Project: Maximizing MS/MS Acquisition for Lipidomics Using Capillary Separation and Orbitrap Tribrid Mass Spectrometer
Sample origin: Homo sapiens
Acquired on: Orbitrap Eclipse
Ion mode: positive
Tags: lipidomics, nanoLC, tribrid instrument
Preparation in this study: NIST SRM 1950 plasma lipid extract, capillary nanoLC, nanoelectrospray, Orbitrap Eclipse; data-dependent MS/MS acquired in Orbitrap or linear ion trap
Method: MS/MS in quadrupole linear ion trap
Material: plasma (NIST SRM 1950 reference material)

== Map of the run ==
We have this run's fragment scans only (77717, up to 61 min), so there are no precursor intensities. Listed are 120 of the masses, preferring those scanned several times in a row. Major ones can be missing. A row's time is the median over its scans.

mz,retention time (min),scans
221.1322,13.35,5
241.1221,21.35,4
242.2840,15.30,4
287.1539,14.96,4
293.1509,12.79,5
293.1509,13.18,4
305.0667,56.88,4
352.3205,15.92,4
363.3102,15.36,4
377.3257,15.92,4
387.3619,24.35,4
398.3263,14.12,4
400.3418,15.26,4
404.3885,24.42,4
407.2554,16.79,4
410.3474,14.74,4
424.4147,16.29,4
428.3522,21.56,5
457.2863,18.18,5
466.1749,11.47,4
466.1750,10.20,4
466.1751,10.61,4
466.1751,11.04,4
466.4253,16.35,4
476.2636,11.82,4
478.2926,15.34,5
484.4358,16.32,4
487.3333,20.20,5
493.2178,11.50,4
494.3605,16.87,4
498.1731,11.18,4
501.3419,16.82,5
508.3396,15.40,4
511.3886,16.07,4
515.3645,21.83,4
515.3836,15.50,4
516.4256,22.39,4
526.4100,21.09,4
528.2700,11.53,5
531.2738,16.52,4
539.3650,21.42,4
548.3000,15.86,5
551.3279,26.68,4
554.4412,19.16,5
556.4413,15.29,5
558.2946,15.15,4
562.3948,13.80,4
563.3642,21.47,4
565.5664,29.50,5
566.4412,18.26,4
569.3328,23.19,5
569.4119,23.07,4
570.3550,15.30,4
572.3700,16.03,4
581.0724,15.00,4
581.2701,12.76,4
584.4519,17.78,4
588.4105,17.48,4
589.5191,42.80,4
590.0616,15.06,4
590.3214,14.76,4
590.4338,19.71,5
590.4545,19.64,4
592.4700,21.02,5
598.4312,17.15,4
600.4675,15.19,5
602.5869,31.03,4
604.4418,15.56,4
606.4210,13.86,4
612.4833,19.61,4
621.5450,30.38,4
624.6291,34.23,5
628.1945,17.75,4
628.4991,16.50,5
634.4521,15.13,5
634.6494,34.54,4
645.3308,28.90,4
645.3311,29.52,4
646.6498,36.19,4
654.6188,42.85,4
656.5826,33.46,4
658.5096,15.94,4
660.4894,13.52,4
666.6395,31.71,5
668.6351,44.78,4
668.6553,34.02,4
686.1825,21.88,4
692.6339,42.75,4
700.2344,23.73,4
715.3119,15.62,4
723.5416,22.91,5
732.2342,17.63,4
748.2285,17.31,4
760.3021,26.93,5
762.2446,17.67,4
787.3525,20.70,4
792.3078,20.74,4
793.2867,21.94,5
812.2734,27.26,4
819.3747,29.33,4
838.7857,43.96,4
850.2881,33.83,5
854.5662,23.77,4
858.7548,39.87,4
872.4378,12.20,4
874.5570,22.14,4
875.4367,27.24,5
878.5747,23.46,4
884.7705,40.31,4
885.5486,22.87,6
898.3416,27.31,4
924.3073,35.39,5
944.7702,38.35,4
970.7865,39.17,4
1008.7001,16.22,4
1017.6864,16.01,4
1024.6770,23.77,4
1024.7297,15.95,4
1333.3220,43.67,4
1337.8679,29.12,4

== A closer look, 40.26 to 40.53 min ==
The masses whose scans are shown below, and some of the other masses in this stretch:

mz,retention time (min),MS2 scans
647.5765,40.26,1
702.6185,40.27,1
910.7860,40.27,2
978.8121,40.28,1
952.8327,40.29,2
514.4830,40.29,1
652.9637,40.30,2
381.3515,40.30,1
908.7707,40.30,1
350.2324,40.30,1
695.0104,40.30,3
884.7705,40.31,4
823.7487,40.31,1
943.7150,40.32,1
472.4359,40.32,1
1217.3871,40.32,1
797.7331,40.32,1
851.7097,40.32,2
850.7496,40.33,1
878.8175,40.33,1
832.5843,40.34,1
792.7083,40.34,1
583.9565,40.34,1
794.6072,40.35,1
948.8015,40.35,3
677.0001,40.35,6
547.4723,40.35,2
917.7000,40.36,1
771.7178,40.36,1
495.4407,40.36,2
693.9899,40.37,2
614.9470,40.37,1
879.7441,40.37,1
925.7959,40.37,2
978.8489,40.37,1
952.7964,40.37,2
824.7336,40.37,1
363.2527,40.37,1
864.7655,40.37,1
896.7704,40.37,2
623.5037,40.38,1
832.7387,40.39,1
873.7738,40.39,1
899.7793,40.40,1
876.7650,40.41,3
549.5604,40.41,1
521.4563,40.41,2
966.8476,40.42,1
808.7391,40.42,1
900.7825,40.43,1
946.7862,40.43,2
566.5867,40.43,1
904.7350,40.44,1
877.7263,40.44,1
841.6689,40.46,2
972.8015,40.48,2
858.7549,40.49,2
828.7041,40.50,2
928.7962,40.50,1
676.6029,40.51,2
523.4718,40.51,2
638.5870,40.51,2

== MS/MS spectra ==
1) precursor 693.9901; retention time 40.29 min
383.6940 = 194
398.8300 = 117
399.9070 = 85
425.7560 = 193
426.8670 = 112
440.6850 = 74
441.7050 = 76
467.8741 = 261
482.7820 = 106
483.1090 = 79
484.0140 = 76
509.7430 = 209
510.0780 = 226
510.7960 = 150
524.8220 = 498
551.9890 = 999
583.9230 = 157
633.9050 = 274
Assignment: Likely inorganic or metal-containing ion.

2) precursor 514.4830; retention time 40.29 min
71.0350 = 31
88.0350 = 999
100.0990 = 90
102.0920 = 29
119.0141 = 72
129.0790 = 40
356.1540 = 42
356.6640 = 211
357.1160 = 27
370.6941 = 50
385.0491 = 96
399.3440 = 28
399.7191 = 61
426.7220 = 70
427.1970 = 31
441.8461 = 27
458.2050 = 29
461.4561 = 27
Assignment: Best ion formula, uncertain: C31H64NO4+. Some main peaks are unassigned, so the spectrum may be mixed.

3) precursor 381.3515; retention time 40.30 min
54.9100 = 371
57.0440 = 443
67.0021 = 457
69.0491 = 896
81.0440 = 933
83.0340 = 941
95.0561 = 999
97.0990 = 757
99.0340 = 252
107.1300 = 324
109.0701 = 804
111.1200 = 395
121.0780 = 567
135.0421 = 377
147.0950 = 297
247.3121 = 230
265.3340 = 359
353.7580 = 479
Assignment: Not annotated.

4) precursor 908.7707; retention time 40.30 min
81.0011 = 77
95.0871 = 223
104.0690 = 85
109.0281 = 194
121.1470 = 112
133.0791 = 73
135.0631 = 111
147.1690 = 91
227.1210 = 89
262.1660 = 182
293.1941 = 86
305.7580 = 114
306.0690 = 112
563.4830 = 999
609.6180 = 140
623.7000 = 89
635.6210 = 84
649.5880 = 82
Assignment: The ion is C58H102NO6+.

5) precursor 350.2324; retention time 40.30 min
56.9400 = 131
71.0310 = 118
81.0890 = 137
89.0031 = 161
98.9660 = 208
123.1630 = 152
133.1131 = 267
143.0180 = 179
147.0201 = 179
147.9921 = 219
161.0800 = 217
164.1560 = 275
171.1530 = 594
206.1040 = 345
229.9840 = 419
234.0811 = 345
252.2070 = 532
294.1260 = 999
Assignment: Best ion formula, uncertain: C20H32NO4+. Some main peaks are unassigned, so the spectrum may be mixed.

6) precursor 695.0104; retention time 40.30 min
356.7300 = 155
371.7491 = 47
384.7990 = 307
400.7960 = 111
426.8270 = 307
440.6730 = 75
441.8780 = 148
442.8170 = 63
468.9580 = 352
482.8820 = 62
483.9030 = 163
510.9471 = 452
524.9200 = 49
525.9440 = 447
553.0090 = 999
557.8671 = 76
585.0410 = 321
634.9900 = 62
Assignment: Likely inorganic or metal-containing ion.

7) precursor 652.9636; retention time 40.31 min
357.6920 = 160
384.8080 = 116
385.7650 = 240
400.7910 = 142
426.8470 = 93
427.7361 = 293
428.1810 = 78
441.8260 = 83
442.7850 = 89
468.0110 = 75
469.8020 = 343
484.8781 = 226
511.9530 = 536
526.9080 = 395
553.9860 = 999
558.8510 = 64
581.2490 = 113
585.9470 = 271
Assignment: Likely inorganic or metal-containing ion.

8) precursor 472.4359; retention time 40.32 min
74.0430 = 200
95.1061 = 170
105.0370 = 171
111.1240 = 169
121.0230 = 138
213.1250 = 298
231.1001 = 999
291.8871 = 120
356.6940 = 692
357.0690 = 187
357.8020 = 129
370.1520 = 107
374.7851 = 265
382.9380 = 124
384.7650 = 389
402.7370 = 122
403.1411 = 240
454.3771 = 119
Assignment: Best ion formula, uncertain: C28H58NO4+. Some main peaks are unassigned, so the spectrum may be mixed.

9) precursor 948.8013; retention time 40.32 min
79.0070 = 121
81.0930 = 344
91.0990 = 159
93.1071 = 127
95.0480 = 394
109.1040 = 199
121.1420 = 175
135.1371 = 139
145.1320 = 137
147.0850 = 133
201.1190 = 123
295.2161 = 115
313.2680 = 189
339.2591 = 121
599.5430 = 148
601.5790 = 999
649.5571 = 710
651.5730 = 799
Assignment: The ion is C61H106NO6+.

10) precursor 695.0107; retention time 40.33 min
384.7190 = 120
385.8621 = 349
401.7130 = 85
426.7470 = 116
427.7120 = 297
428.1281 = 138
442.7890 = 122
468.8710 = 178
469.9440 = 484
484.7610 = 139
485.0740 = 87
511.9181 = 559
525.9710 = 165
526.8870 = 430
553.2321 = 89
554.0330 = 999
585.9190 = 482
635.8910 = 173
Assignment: Likely inorganic or metal-containing ion.

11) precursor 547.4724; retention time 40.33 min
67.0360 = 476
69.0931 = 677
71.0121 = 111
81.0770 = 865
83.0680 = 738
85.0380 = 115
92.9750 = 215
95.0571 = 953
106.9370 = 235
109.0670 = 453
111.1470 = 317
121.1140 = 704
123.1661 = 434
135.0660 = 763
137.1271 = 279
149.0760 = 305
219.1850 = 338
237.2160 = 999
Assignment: The ion is C35H63O4+. A better scan would help confirm this.

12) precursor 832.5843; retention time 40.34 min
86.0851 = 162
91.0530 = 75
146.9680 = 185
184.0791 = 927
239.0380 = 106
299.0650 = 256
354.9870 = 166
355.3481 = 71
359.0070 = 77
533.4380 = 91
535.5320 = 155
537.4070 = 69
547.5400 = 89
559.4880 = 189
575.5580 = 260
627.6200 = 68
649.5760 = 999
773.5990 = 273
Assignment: Best ion formula, uncertain: C48H83NO8P+. A better scan would help confirm this.

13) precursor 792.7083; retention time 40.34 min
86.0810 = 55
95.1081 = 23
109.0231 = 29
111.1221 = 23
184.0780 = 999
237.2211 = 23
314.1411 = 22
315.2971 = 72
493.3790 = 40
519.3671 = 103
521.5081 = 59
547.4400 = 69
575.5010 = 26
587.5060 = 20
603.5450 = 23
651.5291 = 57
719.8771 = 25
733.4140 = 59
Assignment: Best ion formula, uncertain: C49H94NO6+. Some main peaks are unassigned, so the spectrum may be mixed.

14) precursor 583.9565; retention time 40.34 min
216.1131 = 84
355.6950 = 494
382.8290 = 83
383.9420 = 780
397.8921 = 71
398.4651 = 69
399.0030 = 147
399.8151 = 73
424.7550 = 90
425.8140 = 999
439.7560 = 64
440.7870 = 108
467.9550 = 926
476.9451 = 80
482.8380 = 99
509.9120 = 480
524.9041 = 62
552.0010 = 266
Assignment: Likely inorganic or metal-containing ion.

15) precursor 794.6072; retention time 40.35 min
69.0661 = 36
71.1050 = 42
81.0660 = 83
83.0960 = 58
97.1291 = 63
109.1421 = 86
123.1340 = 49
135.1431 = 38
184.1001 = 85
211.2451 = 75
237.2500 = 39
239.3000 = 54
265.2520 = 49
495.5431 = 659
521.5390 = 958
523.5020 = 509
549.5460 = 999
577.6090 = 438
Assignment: Best ion formula, uncertain: C46H85NO7P+. A better scan would help confirm this.

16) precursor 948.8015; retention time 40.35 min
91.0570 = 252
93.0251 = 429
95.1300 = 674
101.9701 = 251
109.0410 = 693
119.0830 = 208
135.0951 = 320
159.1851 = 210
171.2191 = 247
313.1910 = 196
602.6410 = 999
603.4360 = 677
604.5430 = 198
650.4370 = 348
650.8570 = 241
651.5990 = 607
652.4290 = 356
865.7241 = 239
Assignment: Best ion formula, uncertain: C61H106NO6+. Some main peaks are unassigned, so the spectrum may be mixed.

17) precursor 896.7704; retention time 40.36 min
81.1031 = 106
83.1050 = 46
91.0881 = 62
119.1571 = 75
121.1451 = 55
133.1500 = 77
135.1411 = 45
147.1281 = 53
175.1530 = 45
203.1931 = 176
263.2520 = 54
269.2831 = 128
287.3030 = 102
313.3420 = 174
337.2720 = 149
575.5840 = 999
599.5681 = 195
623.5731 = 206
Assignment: Best ion formula, uncertain: C57H102NO6+.

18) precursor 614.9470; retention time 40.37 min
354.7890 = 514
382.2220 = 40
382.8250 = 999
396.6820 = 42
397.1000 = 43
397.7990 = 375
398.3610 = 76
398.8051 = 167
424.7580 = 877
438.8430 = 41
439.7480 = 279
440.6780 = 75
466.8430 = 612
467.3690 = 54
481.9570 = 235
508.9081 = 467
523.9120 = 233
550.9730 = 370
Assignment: Likely inorganic or metal-containing ion.

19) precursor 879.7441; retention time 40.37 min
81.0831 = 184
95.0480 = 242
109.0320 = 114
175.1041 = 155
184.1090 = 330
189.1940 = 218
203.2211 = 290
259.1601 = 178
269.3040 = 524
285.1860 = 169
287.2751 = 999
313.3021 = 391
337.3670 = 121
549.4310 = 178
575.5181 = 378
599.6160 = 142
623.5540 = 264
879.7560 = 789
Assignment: Best ion formula, uncertain: C57H99O6+.

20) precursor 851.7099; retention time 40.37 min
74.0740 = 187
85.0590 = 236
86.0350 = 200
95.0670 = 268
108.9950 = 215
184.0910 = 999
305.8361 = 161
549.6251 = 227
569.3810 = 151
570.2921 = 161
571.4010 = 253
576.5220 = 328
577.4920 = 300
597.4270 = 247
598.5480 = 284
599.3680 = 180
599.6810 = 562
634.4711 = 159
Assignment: The ion is C53H96NaO6+. A better scan would help confirm this. Some main peaks are unassigned, so the spectrum may be mixed.

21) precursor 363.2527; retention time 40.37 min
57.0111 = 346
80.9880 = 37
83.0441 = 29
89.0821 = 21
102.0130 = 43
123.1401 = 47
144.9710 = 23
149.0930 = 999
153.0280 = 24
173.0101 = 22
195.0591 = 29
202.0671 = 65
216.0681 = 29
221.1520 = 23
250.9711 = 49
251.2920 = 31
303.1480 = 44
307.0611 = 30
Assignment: Best ion formula, uncertain: C22H35O4+. Some main peaks are unassigned, so the spectrum may be mixed.

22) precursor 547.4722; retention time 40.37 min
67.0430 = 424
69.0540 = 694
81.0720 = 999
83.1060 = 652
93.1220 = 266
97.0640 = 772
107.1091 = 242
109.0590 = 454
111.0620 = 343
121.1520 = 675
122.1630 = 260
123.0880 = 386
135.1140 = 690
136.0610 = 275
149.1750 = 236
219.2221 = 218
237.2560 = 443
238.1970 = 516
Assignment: The ion is C35H63O4+. A better scan would help confirm this. Some main peaks are unassigned, so the spectrum may be mixed.

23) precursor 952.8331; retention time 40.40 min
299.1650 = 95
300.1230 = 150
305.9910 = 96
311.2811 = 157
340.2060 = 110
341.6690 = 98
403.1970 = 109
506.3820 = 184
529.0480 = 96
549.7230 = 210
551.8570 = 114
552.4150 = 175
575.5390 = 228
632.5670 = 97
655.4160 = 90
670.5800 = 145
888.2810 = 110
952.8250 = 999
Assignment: Best ion formula, uncertain: C61H110NO6+.

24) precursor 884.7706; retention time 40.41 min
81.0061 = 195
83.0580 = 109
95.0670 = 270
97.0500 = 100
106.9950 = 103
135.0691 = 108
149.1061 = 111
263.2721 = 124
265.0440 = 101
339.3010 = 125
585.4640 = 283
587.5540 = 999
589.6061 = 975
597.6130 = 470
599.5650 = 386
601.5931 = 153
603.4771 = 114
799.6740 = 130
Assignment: The ion is C56H102NO6+.

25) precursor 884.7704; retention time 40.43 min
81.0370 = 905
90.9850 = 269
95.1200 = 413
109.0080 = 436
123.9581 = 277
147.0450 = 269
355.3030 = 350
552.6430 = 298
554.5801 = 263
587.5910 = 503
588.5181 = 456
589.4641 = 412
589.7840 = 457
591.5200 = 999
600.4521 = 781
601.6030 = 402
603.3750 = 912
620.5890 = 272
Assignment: The ion is C56H102NO6+. Some main peaks are unassigned, so the spectrum may be mixed.

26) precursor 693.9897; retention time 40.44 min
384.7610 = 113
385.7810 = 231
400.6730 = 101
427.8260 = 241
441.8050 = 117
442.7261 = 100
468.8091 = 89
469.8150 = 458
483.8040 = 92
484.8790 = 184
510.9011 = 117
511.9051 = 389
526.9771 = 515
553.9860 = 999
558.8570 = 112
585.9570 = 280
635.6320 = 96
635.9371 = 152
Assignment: Likely inorganic or metal-containing ion.

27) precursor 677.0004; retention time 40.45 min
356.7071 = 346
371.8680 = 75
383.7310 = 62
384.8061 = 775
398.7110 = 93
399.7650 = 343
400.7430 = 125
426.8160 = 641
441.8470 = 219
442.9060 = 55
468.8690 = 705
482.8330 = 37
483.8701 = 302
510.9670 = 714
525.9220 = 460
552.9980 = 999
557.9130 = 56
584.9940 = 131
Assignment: Likely inorganic or metal-containing ion.

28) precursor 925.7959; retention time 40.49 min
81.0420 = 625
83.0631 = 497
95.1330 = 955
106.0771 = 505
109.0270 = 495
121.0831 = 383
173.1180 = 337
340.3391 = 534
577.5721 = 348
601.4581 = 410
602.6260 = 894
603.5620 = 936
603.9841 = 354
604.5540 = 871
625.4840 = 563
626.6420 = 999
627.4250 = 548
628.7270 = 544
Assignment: Best ion formula, uncertain: C58H105N2O6+. Another ion of the same compound would help confirm this.

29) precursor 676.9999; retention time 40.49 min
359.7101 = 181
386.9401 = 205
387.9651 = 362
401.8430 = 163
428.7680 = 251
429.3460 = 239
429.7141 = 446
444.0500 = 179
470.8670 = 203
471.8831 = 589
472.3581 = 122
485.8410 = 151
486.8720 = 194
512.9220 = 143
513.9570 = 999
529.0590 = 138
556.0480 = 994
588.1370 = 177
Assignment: Likely inorganic or metal-containing ion. A better scan would help confirm this.

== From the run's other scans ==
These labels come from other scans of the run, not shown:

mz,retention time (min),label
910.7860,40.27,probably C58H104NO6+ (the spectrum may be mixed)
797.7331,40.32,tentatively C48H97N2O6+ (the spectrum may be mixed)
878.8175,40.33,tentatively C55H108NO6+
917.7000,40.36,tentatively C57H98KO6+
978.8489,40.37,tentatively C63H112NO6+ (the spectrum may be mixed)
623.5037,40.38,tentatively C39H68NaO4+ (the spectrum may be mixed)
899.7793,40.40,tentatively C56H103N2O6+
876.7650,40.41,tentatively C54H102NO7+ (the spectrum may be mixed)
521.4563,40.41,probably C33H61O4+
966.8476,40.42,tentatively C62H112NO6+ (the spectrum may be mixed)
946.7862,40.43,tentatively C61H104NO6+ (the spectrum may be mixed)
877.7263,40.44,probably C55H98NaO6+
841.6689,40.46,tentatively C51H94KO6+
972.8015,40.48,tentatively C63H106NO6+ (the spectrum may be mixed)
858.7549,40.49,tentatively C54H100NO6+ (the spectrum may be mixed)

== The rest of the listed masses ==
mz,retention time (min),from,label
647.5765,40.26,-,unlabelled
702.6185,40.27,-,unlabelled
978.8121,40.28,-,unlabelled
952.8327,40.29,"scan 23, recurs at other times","tentatively C61H110NO6+ (perhaps background, or a peak's tail)"
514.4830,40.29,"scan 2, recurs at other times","tentatively C31H64NO4+ (the spectrum may be mixed) (perhaps background, or a peak's tail)"
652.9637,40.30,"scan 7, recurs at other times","probably an inorganic or metal-containing ion (perhaps background, or a peak's tail)"
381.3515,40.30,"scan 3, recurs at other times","unlabelled (perhaps background, or a peak's tail)"
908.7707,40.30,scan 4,probably C58H102NO6+
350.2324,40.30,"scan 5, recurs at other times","tentatively C20H32NO4+ (the spectrum may be mixed) (perhaps background, or a peak's tail)"
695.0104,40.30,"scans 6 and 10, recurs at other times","probably an inorganic or metal-containing ion (perhaps background, or a peak's tail)"
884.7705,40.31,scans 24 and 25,probably C56H102NO6+
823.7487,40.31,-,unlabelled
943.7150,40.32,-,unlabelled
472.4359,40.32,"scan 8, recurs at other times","tentatively C28H58NO4+ (the spectrum may be mixed) (perhaps background, or a peak's tail)"
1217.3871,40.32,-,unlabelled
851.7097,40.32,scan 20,probably C53H96NaO6+ (the spectrum may be mixed)
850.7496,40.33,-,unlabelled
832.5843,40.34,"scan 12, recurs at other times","tentatively C48H83NO8P+ (perhaps background, or a peak's tail)"
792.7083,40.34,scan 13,tentatively C49H94NO6+ (the spectrum may be mixed)
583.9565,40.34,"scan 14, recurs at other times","probably an inorganic or metal-containing ion (perhaps background, or a peak's tail)"
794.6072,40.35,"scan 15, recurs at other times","tentatively C46H85NO7P+ (perhaps background, or a peak's tail)"
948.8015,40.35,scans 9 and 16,probably C61H106NO6+
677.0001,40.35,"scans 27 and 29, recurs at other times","probably an inorganic or metal-containing ion (perhaps background, or a peak's tail)"
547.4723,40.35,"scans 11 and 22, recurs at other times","probably C35H63O4+ (perhaps background, or a peak's tail)"
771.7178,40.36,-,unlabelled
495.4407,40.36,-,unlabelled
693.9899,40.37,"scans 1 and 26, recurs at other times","probably an inorganic or metal-containing ion (perhaps background, or a peak's tail)"
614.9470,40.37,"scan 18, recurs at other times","probably an inorganic or metal-containing ion (perhaps background, or a peak's tail)"
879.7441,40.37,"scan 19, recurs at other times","tentatively C57H99O6+ (perhaps background, or a peak's tail)"
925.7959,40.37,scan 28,tentatively C58H105N2O6+
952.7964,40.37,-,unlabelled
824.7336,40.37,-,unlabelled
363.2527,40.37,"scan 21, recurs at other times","tentatively C22H35O4+ (the spectrum may be mixed) (perhaps background, or a peak's tail)"
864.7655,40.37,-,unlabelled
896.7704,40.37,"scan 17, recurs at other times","tentatively C57H102NO6+ (perhaps background, or a peak's tail)"
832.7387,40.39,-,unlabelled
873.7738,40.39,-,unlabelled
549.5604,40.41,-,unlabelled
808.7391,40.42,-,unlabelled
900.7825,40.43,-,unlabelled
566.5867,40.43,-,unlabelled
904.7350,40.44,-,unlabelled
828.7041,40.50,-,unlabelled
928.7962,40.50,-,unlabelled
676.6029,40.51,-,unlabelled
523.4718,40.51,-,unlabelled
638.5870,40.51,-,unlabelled